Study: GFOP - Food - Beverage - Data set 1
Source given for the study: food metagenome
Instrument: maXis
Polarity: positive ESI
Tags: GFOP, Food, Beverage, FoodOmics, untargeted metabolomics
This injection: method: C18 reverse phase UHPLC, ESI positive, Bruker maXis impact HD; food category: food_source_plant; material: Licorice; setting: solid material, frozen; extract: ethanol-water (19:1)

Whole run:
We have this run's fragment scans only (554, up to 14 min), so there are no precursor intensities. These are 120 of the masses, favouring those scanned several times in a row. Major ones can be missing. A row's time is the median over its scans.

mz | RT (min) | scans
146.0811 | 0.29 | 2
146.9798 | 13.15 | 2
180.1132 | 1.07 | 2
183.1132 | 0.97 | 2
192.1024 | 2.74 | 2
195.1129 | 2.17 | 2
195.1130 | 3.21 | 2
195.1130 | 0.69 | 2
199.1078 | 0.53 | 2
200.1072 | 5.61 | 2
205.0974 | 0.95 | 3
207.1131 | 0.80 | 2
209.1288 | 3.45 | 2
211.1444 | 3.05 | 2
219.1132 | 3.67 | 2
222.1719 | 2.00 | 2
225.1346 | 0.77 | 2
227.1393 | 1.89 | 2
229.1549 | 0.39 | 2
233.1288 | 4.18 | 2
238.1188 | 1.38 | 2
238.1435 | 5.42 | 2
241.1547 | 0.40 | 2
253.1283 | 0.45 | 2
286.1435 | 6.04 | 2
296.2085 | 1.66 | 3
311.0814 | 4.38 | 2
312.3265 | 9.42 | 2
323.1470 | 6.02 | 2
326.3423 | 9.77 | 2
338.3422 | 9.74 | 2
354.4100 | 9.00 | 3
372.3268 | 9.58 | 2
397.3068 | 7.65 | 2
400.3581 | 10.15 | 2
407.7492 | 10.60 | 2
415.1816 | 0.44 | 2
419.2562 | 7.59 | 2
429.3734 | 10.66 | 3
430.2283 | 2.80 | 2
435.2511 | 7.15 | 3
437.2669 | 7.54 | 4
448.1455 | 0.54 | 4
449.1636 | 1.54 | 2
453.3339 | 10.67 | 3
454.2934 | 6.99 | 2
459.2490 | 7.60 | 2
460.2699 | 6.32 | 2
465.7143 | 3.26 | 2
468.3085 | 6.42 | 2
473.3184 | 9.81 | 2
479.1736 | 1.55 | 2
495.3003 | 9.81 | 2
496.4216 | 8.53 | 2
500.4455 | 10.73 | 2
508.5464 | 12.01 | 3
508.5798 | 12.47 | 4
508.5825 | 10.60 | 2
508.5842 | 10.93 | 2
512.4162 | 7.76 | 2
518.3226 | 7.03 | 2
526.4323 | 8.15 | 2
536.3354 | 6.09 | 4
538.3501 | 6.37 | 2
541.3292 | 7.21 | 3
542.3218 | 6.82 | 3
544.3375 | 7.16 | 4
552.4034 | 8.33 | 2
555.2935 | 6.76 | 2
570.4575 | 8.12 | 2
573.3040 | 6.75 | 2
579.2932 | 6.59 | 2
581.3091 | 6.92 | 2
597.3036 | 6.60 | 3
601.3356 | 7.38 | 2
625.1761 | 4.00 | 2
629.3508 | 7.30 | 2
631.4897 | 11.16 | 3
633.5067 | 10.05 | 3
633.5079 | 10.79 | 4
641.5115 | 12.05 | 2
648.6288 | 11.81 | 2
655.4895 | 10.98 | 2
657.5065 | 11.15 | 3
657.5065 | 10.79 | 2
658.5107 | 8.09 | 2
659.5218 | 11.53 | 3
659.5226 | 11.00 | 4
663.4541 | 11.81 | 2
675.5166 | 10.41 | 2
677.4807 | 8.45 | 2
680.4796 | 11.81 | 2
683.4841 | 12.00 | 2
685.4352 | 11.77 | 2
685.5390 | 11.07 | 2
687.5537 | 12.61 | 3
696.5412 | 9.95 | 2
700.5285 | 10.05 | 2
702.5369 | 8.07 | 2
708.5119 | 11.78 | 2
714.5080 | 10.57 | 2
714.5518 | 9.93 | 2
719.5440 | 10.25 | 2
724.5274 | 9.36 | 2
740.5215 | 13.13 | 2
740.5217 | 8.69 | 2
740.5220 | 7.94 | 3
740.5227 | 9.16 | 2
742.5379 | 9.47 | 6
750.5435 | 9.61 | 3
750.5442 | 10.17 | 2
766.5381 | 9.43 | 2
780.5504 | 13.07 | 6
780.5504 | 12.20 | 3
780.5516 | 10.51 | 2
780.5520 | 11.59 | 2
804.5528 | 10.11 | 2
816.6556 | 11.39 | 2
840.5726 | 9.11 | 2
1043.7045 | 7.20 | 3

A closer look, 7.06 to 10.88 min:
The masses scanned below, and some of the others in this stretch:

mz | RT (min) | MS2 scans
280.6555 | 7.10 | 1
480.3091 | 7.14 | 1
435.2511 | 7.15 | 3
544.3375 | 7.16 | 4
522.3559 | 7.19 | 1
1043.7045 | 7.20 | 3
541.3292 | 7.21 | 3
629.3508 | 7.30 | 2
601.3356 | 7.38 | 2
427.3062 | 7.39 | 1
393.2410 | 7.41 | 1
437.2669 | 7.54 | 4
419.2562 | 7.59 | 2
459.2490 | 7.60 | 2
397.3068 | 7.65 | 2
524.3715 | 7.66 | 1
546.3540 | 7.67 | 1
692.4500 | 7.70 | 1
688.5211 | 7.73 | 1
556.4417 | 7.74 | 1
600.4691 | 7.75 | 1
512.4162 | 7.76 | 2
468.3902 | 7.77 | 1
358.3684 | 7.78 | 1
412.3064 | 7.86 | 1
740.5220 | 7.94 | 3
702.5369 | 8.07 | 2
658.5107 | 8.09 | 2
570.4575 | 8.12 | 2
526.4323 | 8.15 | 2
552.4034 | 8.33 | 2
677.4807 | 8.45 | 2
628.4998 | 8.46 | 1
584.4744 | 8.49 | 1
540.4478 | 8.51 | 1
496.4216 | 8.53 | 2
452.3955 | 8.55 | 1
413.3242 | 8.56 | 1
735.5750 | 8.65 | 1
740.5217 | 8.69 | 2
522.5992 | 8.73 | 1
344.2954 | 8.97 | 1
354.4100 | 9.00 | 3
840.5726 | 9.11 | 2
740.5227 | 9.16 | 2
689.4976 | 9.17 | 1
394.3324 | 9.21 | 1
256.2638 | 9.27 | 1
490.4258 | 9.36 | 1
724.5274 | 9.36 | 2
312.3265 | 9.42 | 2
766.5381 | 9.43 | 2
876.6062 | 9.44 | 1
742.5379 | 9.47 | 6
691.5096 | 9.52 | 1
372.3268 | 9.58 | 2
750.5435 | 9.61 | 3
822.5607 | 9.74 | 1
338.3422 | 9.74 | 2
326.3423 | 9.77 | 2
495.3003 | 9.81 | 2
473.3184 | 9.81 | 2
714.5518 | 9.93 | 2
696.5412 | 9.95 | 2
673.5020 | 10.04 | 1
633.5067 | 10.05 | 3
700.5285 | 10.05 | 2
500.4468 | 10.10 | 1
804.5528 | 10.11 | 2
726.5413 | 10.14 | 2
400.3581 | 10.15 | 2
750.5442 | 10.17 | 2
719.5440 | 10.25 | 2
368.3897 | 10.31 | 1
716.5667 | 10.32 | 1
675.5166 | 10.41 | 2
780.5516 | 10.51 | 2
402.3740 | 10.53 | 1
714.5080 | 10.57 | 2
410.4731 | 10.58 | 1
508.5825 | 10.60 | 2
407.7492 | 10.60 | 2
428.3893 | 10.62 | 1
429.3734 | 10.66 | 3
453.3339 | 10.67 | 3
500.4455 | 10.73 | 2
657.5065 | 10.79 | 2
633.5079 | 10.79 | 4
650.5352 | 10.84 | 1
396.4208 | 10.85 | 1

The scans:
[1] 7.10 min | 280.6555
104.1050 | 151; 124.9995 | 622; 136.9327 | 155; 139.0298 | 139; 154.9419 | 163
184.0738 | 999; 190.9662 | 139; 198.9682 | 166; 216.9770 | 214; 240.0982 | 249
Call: Likely inorganic or metal-containing ion. A better scan would help confirm this.

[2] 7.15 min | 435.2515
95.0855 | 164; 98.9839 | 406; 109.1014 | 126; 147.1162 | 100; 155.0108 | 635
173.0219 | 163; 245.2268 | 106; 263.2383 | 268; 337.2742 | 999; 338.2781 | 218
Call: Tentatively the lipid LPA 18:2 (C21H39O7P, [M+H]+).
Peak assignments:
  337.2742: C21H37O3+ (loss of H3PO4)
  245.2268: C18H29+
  155.0108: C3H8O5P+
  147.1162: C11H15+
  109.1014: C8H13+
  98.9839: H4O4P+
  95.0855: C7H11+

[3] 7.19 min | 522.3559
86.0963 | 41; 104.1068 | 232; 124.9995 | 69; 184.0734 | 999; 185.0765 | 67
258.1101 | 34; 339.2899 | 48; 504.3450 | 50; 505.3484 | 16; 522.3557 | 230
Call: lysophosphatidylcholine; LPC 18:1; C26H52NO7P; [M+H]+. Double-bond position and branching are not determined.
Peak assignments:
  522.3557: precursor
  504.3450: C26H51NO6P+ (loss of H2O)
  339.2899: C21H39O3+
  184.0734: C5H15NO4P+
  124.9995: C2H6O4P+
  104.1068: C5H14NO+
  86.0963: C5H12N+

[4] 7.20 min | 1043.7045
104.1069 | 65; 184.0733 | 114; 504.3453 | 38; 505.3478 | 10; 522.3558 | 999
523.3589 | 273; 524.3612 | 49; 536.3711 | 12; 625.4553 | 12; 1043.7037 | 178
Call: Elutes with scan 3, and the two masses fit one molecule, C26H52NO7P, as [M+H]+ there and [2M+H]+ here. The ion is then C52H105N2O14P2+.

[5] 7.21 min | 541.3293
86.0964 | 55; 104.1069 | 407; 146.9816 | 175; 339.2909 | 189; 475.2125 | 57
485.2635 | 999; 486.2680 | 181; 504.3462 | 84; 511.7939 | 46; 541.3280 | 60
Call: Small ions: 104.1069 C5H14NO+, 86.0964 C5H12N+. Commonly read as 104.1069 (choline), though other structures fit.

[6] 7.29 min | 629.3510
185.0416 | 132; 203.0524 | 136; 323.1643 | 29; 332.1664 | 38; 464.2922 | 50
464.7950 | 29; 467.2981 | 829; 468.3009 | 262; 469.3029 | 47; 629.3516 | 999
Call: C30H54NaO12+; most likely C30H54O12 as [M+Na]+. No structure assigned.
Peak assignments:
  629.3516: precursor
  467.2981: C24H44NaO7+
  203.0524: C6H12NaO6+
  185.0416: C6H10NaO5+
Candidates for C30H54O12 [M+Na]+, with the chance of each:
  CCCCCCCCC=CCCCCCCCC(=O)OCC1OC(CO)(OC2OC(CO)C(O)C(O)C2O)C(O)C1O (12%)
  CCCCCCCCC=CCCCCCCCC(=O)OCC1OC(OC2OC(CO)C(O)C(O)C2O)C(O)C(O)C1O (6%)
  CCCCCCCCC=CCCCCCCCC(=O)OC1C(O)C(CO)OC1(CO)OC1OC(CO)C(O)C(O)C1O (6%)
  CCCCCCCCC=CCCCCCCCC(=O)OCC1OC(OC2(CO)OC(CO)C(O)C2O)C(O)C(O)C1O (6%)
  CCCCCCCCC=CCCCCCCCC(=O)OCC1(OC2OC(CO)C(O)C(O)C2O)OC(CO)C(O)C1O (4%)
  none of these (66%)

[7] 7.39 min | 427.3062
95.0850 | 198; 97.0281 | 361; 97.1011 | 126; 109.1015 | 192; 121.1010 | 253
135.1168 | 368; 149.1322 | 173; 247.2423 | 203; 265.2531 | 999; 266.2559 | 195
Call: Best ion formula, uncertain: C24H43O6+.
Peak assignments:
  265.2531: C18H33O+
  247.2423: C18H31+
  149.1322: C11H17+
  135.1168: C10H15+
  121.1010: C9H13+
  109.1015: C8H13+
  97.1011: C7H13+
  97.0281: C5H5O2+
  95.0850: C7H11+

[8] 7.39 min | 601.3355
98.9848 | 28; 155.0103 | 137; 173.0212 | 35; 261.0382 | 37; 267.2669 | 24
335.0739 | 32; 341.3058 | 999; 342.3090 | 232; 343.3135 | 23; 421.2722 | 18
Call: Likely the lipid LPI 18:0 (C27H53O12P, [M+H]+).
Peak assignments:
  341.3058: C21H41O3+
  155.0103: C3H8O5P+

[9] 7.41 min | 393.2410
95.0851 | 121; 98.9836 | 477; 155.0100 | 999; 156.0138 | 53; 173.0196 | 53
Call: Composition C19H38O6P+; not identified further.
Peak assignments:
  155.0100: C3H8O5P+
  98.9836: H4O4P+
  95.0851: C7H11+

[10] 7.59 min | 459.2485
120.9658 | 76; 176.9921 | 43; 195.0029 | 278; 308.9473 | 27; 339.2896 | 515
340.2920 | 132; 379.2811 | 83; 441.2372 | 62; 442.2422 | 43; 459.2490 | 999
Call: Composition C21H41NaO7P+; not identified further.

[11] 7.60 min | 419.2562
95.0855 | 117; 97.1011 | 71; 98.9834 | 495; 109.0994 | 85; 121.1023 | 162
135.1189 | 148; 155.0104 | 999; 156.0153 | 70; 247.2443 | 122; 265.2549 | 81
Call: Best ion formula, uncertain: C21H40O6P+. A better scan would help confirm this.
Peak assignments:
  155.0104: C3H8O5P+
  98.9834: H4O4P+
  97.1011: C7H13+
  95.0855: C7H11+
Candidates for C21H39O6P [M+H]+, with the chance of each:
  CPA(18:1(9Z)/0:0), CCCCCCCCC=CCCCCCCCC(=O)OCC1COP(=O)(O)O1 (18%)
  CPA(18:1(11Z)/0:0), CCCCCCC=CCCCCCCCCCC(=O)OCC1COP(=O)(O)O1 (10%)
  none of these (72%)

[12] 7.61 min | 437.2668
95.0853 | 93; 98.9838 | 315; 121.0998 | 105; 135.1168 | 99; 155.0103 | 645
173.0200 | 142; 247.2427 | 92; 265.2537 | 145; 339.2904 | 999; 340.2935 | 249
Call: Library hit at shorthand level: LPA 18:1 | C21H41O7P | [M+H]+.
Peak assignments:
  173.0200: C3H10O6P+
  155.0103: C3H8O5P+
  135.1168: C10H15+
  98.9838: H4O4P+
  95.0853: C7H11+

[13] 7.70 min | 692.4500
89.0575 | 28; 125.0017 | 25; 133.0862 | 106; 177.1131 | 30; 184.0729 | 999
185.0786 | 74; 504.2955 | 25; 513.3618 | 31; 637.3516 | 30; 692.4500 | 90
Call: Best ion formula, uncertain: C35H67NO10P+. This ion alone may not settle the call.
Peak assignments:
  692.4500: precursor
  184.0729: C5H15NO4P+

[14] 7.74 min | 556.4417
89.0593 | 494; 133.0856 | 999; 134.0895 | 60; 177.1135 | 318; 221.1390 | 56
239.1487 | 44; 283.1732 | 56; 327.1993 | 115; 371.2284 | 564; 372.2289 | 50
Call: [M+NH4]+ of C28H58O9; probably Octaethylene glycol monododecyl ether, CCCCCCCCCCCCOCCOCCOCCOCCOCCOCCOCCOCCO or a near isomer. Class: Organooxygen compounds.
Peak assignments:
  371.2284: C16H35O9+
  239.1487: C10H23O6+
  221.1390: C10H21O5+
  133.0856: C6H13O3+
  89.0593: C4H9O2+

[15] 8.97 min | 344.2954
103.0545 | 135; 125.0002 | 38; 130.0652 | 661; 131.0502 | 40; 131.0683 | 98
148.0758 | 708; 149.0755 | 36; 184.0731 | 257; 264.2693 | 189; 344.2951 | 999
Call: Small ions: 130.0652 C9H8N+, 103.0545 C8H7+. Commonly read as 130.0652 (indole methylene), though other structures fit.

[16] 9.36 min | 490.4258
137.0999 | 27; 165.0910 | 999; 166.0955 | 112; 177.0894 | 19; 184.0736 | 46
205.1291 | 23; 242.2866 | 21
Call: Tentatively alpha-TOCHOPHERYL ACETATE, CC(=O)Oc1c(C)c(C)c2c(c1C)CCC(C)(CCCC(C)CCCC(C)CCCC(C)C)O2 or a related isomer (C31H52O3, [M+NH4]+).
Peak assignments:
  165.0910: C10H13O2+
Candidates for C31H52O3 [M+NH4]+, with the chance of each:
  alpha-TOCHOPHERYL ACETATE, CC(=O)Oc1c(C)c(C)c2c(c1C)CCC(C)(CCCC(C)CCCC(C)CCCC(C)C)O2 (36%)
  Cc1c(C)c2c(c(C)c1O)CCC(C)(C(CC=O)CCC(C)CCCC(C)CCCC(C)C)O2 (23%)
  CCCCCCCCCCCCCCCCC1(C)CCc2c(C)c(OC(C)=O)c(C)c(C)c2O1 (8%)
  C=C(CCCC(C)CCCC(C)CCCC(C)C)CCc1c(C)c(OC(C)=O)c(C)c(C)c1O (7%)
  CC(=O)Oc1c(C)c(C)c2c(c1C)CCC(C)(CCCCC(C)CCCC(C)CCC(C)C)O2 (5%)
  none of these (21%)

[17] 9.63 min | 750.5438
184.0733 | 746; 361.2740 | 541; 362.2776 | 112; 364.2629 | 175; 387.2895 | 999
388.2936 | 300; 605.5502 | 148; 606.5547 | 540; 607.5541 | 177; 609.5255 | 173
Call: Composition C43H77NO7P+; not identified further. Class: Glycerophospholipids.
Peak assignments:
  609.5255: C41H69O3+
  605.5502: C39H73O4+
  387.2895: C25H39O3+
  364.2629: C25H34NO+
  361.2740: C23H37O3+
  184.0733: C5H15NO4P+

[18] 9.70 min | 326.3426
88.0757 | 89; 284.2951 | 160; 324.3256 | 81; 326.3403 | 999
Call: C21H44NO+; most likely C21H43NO as [M+H]+. No structure assigned.
Peak assignments:
  326.3403: precursor
  284.2951: C18H38NO+ (loss of C3H6)
  88.0757: C4H10NO+

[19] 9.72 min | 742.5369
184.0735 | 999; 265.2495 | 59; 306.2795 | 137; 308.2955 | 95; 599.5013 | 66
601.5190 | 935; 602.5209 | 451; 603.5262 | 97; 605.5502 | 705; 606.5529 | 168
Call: Composition C41H77NO8P+; not identified further. Class: Glycerophospholipids.
Peak assignments:
  605.5502: C39H73O4+
  601.5190: C39H69O4+
  599.5013: C39H67O4+
  308.2955: C20H38NO+
  306.2795: C20H36NO+
  184.0735: C5H15NO4P+

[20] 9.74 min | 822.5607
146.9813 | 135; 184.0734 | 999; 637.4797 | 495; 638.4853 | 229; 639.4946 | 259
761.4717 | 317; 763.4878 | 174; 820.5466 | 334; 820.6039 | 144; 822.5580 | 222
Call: Tentatively the lipid PC 38:6;O (C46H80NO9P, [M+H]+).
Peak assignments:
  822.5580: precursor
  763.4878: C43H72O9P+ (loss of C3H9N)
  639.4946: C34H72O8P+
  184.0734: C5H15NO4P+

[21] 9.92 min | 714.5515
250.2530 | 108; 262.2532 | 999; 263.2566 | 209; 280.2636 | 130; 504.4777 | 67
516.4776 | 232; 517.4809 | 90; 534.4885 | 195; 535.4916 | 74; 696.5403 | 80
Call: Tentatively the lipid HexCer 34:2;O3 (C40H75NO9, [M+H]+).
Peak assignments:
  696.5403: C40H74NO8+ (loss of H2O)
  534.4885: C34H64NO3+
  516.4776: C34H62NO2+
  504.4777: C33H62NO2+
  280.2636: C18H34NO+
  262.2532: C18H32N+
  250.2530: C17H32N+

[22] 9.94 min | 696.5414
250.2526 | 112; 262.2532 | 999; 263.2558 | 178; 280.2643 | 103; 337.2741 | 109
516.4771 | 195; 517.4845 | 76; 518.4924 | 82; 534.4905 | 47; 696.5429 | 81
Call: Elutes with scan 21, and the two masses fit one molecule, C40H75NO9, as [M+H]+ there and [M+H-H2O]+ here. So this ion is probably C40H74NO8+.
Peak assignments:
  696.5429: precursor
  518.4924: C34H64NO2+
  516.4771: C34H62NO2+
  337.2741: C21H37O3+
  262.2532: C18H32N+
  250.2526: C17H32N+

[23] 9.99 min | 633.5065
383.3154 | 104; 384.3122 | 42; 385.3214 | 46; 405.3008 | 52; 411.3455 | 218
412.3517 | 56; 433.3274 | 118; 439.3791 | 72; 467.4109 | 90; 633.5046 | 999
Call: C37H70NaO6+; most likely C37H70O6 as [M+Na]+. No structure assigned. Class: Glycerolipids.
Peak assignments:
  633.5046: precursor
  439.3791: C27H51O4+
  433.3274: C25H46NaO4+
  383.3154: C23H43O4+

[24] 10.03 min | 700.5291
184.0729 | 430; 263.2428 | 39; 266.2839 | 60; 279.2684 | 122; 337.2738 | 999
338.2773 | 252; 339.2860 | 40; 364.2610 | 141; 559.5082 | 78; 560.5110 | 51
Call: Composition C39H75NO7P+; not identified further.
Peak assignments:
  559.5082: C37H67O3+
  364.2610: C18H39NO4P+
  337.2738: C21H37O3+
  279.2684: C19H35O+
  266.2839: C18H36N+
  184.0729: C5H15NO4P+

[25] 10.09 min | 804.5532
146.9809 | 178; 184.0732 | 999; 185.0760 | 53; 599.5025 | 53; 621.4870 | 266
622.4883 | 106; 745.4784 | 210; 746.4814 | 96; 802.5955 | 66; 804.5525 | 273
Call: Lipid PC 38:7 (C46H78NO8P, [M+H]+); chains and positions are not fixed.
Peak assignments:
  804.5525: precursor
  745.4784: C43H70O8P+ (loss of C3H9N)
  599.5025: C39H67O4+
  184.0732: C5H15NO4P+

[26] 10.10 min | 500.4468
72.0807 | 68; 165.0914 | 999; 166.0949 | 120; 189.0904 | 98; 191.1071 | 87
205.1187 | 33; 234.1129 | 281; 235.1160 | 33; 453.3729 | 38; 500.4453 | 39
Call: Ranked ion formulas (unconfirmed): C33H58NO2+ 0.77. The first would be C33H57NO2 as [M+H]+. Under C33H58NO2+: fragment formulas: 191.1071 C12H15O2+, 189.0904 C12H13O2+, 165.0914 C10H13O2+, 72.0807 C4H10N+.

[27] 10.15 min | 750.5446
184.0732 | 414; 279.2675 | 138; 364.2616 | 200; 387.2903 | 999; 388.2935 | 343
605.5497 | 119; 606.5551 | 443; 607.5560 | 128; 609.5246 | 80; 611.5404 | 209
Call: Composition C43H77NO7P+; not identified further.
Peak assignments:
  611.5404: C41H71O3+
  609.5246: C41H69O3+
  605.5497: C39H73O4+
  387.2903: C25H39O3+
  279.2675: C19H35O+
  184.0732: C5H15NO4P+

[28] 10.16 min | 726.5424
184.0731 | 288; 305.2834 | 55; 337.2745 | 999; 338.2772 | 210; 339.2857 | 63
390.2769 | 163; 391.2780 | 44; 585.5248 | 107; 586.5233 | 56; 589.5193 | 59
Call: Composition C41H77NO7P+; not identified further.
Peak assignments:
  589.5193: C38H69O4+
  585.5248: C39H69O3+
  337.2745: C21H37O3+
  305.2834: C21H37O+
  184.0731: C5H15NO4P+

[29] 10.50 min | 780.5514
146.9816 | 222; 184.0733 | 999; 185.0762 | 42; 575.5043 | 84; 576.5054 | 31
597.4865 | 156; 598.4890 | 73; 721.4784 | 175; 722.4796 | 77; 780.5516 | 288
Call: Best ion formula, uncertain: C42H80NNaO8P+.
Peak assignments:
  780.5516: precursor
  721.4784: C39H71NaO8P+ (loss of C3H9N)
  575.5043: C37H67O4+
  146.9816: C2H5NaO4P+

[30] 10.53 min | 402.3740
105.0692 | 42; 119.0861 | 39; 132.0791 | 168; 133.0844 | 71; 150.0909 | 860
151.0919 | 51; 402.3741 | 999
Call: C27H48NO+; most likely C27H47NO as [M+H]+. No structure assigned.
Peak assignments:
  402.3741: precursor
  150.0909: C9H12NO+
  119.0861: C9H11+
  105.0692: C8H9+
Candidates for C27H47NO [M+H]+, with the chance of each:
  N-octadecyl-3-phenylpropanamide, CCCCCCCCCCCCCCCCCCNC(=O)CCc1ccccc1 (18%)
  CCCCCCCCCCCCCCCCCCNC(=O)c1ccc(CC)cc1 (in silico) (11%)
  none of these (71%)

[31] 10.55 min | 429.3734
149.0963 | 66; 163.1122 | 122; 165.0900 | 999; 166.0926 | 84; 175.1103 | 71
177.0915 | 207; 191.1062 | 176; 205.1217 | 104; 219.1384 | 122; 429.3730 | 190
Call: Composition C29H49O2+; not identified further.
Peak assignments:
  429.3730: precursor
  219.1384: C14H19O2+
  205.1217: C13H17O2+
  191.1062: C12H15O2+
  177.0915: C11H13O2+
  165.0900: C10H13O2+
  163.1122: C11H15O+
  149.0963: C10H13O+
Candidates for C29H48O2 [M+H]+, with the chance of each:
  Cc1c(C)c2c(c(C)c1O)CCC(C)(C=CCC(C)CCCC(C)CCCC(C)C)O2 (26%)
  none of these (74%)

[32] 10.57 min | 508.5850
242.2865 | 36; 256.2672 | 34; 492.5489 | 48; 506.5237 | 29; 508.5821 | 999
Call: Likely inorganic or metal-containing ion.

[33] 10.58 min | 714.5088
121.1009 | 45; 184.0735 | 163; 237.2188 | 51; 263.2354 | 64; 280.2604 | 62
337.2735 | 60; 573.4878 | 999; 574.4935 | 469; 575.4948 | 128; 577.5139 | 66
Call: Composition C39H73NO8P+; not identified further. Class: Glycerophospholipids.
Peak assignments:
  573.4878: C37H65O4+
  337.2735: C21H37O3+
  184.0735: C5H15NO4P+
  121.1009: C9H13+

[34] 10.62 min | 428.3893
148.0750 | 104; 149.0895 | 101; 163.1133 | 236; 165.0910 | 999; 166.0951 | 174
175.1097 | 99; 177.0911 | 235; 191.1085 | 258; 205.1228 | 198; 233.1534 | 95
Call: Small ions: 165.0910 C10H13O2+.

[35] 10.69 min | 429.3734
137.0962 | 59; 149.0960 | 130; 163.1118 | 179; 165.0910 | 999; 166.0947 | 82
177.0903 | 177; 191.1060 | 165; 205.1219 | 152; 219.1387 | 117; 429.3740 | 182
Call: Composition C29H49O2+; not identified further.
Peak assignments:
  429.3740: precursor
  205.1219: C13H17O2+
  191.1060: C12H15O2+
  177.0903: C11H13O2+
  165.0910: C10H13O2+
  163.1118: C11H15O+
  149.0960: C10H13O+
  137.0962: C9H13O+

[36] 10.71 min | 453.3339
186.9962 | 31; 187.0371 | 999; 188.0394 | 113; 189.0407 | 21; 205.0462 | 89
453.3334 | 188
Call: Best ion formula, uncertain: C28H46NaO3+.
Peak assignments:
  453.3334: precursor
  187.0371: C9H8NaO3+
Candidates for C28H46O3 [M+Na]+, with the chance of each:
  Cc1c(O)cc2c(c1C=O)OC(C)(CCCC(C)CCCC(C)CCCC(C)C)CC2 (11%)
  Cc1cc(O)c(C=O)c2c1OC(C)(CCCC(C)CCCC(C)CCCC(C)C)CC2 (10%)
  CC(=O)c1c(O)ccc2c1OC(C)(CCCC(C)CCCC(C)CCCC(C)C)CC2 (6%)
  CC(=O)c1cc2c(cc1O)OC(C)(CCCC(C)CCCC(C)CCCC(C)C)CC2 (4%)
  none of these (69%)

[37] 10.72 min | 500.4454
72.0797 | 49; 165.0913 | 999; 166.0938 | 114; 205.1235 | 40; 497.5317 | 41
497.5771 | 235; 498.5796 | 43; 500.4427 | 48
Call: Ranked ion formulas (unconfirmed): C33H58NO2+ 0.39. Small ions: 165.0913 C10H13O2+.

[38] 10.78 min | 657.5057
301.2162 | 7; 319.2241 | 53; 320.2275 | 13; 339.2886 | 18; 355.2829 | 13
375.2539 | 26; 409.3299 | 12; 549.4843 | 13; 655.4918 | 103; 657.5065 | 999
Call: Composition C39H70NaO6+; not identified further.
Peak assignments:
  657.5065: precursor
  549.4843: C33H66NaO4+
  375.2539: C23H35O4+
  355.2829: C21H39O4+
  339.2886: C21H39O3+
  319.2241: C18H32NaO3+
  301.2162: C20H29O2+

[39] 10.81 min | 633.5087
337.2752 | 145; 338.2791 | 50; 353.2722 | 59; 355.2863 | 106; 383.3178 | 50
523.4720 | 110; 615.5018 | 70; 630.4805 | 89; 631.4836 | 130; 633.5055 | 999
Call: Composition C39H69O6+; not identified further. A better scan would help confirm this.

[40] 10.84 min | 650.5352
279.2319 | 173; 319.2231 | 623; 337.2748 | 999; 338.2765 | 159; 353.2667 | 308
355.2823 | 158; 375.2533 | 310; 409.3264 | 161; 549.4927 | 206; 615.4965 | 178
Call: Best ion formula, uncertain: C39H72NO6+. This ion alone may not settle the call.
Peak assignments:
  615.4965: C39H67O5+ (loss of H2O + NH3)
  355.2823: C21H39O4+
  353.2667: C21H37O4+
  337.2748: C24H35N+•
  279.2319: C18H31O2+

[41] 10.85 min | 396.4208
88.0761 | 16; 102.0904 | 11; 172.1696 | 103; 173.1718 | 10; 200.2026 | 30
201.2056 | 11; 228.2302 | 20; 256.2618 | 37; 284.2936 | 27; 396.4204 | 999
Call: Tentatively N-octyloctadecanamide, CCCCCCCCCCCCCCCCCC(=O)NCCCCCCCC or a related isomer (C26H53NO, [M+H]+).
Peak assignments:
  396.4204: precursor
  284.2936: C18H38NO+
  172.1696: C10H22NO+
  102.0904: C5H12NO+
  88.0761: C4H10NO+
Candidates for C26H53NO [M+H]+, with the chance of each:
  N-octyloctadecanamide, CCCCCCCCCCCCCCCCCC(=O)NCCCCCCCC (13%)
  N-hexadecyldecanamide, CCCCCCCCCCCCCCCCNC(=O)CCCCCCCCC (12%)
  16-methyl-N-octylheptadecanamide, CCCCCCCCNC(=O)CCCCCCCCCCCCCCC(C)C (7%)
  N,N-dioctyldecanamide, CCCCCCCCCC(=O)N(CCCCCCCC)CCCCCCCC (4%)
  none of these (64%)

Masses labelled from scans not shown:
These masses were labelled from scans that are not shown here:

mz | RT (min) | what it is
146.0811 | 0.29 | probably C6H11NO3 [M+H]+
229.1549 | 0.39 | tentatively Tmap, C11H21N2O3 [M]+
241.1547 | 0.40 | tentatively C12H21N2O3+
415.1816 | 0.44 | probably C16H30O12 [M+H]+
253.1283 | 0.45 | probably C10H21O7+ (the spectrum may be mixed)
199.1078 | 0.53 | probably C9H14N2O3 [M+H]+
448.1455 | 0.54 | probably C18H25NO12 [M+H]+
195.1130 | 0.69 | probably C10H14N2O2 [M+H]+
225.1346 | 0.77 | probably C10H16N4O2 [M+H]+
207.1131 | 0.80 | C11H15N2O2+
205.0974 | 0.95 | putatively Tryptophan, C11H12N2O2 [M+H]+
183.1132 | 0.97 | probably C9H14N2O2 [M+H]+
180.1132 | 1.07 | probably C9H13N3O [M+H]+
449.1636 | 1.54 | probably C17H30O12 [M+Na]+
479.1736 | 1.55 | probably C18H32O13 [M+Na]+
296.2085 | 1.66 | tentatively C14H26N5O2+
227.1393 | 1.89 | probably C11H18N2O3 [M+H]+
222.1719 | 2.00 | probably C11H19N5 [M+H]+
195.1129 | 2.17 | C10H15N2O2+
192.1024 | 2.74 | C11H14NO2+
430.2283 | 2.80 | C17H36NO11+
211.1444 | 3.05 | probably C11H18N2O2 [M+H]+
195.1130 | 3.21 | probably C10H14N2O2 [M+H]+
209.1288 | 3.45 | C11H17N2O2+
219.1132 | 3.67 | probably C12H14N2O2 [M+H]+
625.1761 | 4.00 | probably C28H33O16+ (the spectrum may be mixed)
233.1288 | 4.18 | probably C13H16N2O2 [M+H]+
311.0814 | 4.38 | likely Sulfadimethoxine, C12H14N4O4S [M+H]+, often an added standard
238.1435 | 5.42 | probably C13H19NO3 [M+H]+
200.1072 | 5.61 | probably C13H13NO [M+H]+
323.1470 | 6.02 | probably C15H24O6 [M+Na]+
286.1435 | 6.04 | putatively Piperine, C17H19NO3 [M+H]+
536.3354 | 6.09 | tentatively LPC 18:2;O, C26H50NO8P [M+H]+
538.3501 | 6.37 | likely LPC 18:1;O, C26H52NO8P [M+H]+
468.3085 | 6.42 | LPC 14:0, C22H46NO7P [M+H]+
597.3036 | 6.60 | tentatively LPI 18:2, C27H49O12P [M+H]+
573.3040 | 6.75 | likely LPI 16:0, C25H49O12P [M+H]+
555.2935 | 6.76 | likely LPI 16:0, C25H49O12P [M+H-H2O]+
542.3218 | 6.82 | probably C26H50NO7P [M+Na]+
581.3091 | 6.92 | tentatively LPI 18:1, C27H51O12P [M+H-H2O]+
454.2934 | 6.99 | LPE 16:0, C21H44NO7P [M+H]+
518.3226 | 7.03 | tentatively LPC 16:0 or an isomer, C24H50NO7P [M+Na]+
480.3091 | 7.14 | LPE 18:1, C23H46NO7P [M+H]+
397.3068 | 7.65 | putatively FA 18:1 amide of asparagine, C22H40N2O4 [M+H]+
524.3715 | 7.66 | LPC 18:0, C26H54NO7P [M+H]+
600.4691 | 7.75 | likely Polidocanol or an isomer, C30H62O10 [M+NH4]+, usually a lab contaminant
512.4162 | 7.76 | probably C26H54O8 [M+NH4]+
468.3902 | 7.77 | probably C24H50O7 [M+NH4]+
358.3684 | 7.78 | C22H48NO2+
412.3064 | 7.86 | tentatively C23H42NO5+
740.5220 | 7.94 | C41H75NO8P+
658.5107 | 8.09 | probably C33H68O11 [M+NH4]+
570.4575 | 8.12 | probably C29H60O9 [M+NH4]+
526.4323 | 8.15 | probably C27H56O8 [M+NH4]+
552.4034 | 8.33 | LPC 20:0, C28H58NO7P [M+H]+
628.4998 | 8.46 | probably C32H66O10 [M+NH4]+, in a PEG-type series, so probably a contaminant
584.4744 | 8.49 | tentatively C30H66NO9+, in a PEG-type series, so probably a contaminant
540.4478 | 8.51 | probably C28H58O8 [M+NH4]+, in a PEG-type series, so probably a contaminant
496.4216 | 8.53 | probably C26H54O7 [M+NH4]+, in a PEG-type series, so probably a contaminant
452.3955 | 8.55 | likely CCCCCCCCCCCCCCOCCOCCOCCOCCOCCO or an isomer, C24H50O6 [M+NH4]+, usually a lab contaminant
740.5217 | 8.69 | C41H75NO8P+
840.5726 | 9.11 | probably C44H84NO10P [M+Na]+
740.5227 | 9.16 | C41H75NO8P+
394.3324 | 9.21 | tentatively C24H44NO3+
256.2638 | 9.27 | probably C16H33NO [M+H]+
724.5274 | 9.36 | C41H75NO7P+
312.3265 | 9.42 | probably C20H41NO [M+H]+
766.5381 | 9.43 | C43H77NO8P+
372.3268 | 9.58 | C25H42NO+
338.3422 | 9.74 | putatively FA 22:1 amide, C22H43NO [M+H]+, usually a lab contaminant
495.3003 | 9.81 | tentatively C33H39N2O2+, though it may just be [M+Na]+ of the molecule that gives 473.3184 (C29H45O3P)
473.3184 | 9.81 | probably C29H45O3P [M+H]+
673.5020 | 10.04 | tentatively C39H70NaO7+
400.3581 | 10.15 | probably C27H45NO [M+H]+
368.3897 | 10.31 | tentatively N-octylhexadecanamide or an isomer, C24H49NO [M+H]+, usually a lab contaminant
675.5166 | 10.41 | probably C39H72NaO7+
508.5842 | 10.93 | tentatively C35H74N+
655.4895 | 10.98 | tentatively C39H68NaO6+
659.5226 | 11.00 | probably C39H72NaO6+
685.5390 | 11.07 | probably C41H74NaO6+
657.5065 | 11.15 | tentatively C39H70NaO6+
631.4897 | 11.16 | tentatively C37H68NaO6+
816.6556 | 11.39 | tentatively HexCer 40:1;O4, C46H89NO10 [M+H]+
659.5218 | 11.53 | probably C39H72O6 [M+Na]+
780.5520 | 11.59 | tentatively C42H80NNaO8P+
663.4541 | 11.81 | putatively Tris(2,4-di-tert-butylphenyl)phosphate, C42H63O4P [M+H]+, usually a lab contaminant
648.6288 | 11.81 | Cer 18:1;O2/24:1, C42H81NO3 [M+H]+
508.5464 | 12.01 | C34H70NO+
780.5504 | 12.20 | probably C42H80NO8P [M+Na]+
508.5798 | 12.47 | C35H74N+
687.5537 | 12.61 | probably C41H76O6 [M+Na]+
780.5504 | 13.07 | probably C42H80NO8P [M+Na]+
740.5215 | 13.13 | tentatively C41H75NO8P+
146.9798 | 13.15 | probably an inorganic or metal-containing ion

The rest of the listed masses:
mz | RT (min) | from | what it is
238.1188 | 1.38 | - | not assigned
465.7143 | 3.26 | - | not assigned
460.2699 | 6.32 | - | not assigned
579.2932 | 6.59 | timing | probably [M+H-H2O]+ of the molecule that gives 597.3036 (tentatively LPI 18:2)
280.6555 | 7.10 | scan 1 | probably an inorganic or metal-containing ion
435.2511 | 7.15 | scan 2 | tentatively LPA 18:2, C21H39O7P [M+H]+
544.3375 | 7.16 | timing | probably [M+Na]+ of the molecule that gives 522.3559 (LPC 18:1)
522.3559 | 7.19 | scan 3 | LPC 18:1, C26H52NO7P [M+H]+
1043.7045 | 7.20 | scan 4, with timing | probably [2M+H]+ of the molecule that gives 522.3559 (LPC 18:1)
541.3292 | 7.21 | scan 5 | not assigned
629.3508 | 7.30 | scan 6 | probably C30H54O12 [M+Na]+
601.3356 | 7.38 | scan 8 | likely LPI 18:0, C27H53O12P [M+H]+
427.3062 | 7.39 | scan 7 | tentatively C24H43O6+
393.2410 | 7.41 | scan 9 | C19H38O6P+
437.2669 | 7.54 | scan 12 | putatively LPA 18:1, C21H41O7P [M+H]+
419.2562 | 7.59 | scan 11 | tentatively C21H40O6P+
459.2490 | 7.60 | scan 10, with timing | probably [M+Na]+ of the molecule that gives 437.2669 (putatively LPA 18:1)
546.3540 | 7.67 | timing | probably [M+Na]+ of the molecule that gives 524.3715 (LPC 18:0)
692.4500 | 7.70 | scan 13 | tentatively C35H67NO10P+
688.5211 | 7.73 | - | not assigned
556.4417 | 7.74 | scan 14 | likely Octaethylene glycol monododecyl ether or an isomer, C28H58O9 [M+NH4]+, usually a lab contaminant
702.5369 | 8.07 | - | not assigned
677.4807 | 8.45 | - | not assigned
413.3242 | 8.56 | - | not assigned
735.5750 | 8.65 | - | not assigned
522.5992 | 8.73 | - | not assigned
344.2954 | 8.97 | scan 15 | not assigned
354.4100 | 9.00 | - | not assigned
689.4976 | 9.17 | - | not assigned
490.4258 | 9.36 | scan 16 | tentatively alpha-TOCHOPHERYL ACETATE or an isomer, C31H52O3 [M+NH4]+
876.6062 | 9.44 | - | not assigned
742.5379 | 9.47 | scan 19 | C41H77NO8P+
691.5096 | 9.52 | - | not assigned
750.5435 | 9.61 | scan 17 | C43H77NO7P+
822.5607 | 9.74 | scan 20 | tentatively PC 38:6;O, C46H80NO9P [M+H]+
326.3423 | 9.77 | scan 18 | probably C21H43NO [M+H]+
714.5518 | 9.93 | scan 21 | tentatively HexCer 34:2;O3, C40H75NO9 [M+H]+
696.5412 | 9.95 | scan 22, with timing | probably [M+H-H2O]+ of the molecule that gives 714.5518 (tentatively HexCer 34:2;O3)
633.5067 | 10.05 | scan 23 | probably C37H70O6 [M+Na]+
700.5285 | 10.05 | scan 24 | C39H75NO7P+
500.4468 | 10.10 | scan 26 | not assigned
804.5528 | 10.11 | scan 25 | PC 38:7, C46H78NO8P [M+H]+
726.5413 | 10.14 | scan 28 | C41H77NO7P+
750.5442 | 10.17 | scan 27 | C43H77NO7P+
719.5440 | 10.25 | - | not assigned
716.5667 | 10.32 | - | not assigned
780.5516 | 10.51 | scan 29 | tentatively C42H80NNaO8P+
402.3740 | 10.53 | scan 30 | probably C27H47NO [M+H]+
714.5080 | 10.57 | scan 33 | C39H73NO8P+
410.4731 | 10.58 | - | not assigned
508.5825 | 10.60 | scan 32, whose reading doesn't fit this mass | not assigned
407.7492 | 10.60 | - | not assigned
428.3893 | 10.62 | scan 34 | not assigned
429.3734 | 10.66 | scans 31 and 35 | C29H49O2+
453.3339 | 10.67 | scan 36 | tentatively C28H46NaO3+
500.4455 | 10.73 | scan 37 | not assigned
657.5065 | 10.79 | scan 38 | C39H70NaO6+
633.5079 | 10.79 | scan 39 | probably C39H69O6+
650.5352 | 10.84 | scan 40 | tentatively C39H72NO6+
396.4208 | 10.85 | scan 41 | tentatively N-octyloctadecanamide or an isomer, C26H53NO [M+H]+, usually a lab contaminant
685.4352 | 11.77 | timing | probably [M+Na]+ of the molecule that gives 663.4541 (putatively Tris(2,4-di-tert-butylphenyl)phosphate), usually a lab contaminant
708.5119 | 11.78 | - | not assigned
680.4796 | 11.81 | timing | probably [M+NH4]+ of the molecule that gives 663.4541 (putatively Tris(2,4-di-tert-butylphenyl)phosphate), usually a lab contaminant
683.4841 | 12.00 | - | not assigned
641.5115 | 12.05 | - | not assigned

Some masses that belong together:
- At 6.60 min, 2 masses probably come from one molecule, tentatively LPI 18:2 (C27H49O12P): 597.3036 [M+H]+ and 579.2932 [M+H-H2O]+.
- At 7.19 min, 3 masses probably come from one molecule, LPC 18:1 (C26H52NO7P): 522.3559 [M+H]+, 544.3375 [M+Na]+ and 1043.7045 [2M+H]+.
- At 7.54 min, 2 masses probably come from one molecule, putatively LPA 18:1 (C21H41O7P): 437.2669 [M+H]+ and 459.2490 [M+Na]+.
- At 7.66 min, 2 masses probably come from one molecule, LPC 18:0 (C26H54NO7P): 524.3715 [M+H]+ and 546.3540 [M+Na]+.
- At 9.93 min, 2 masses probably come from one molecule, tentatively HexCer 34:2;O3 (C40H75NO9): 714.5518 [M+H]+ and 696.5412 [M+H-H2O]+.
- At 11.81 min, 3 masses probably come from one molecule, putatively Tris(2,4-di-tert-butylphenyl)phosphate (C42H63O4P), usually a lab contaminant: 663.4541 [M+H]+, 685.4352 [M+Na]+ and 680.4796 [M+NH4]+.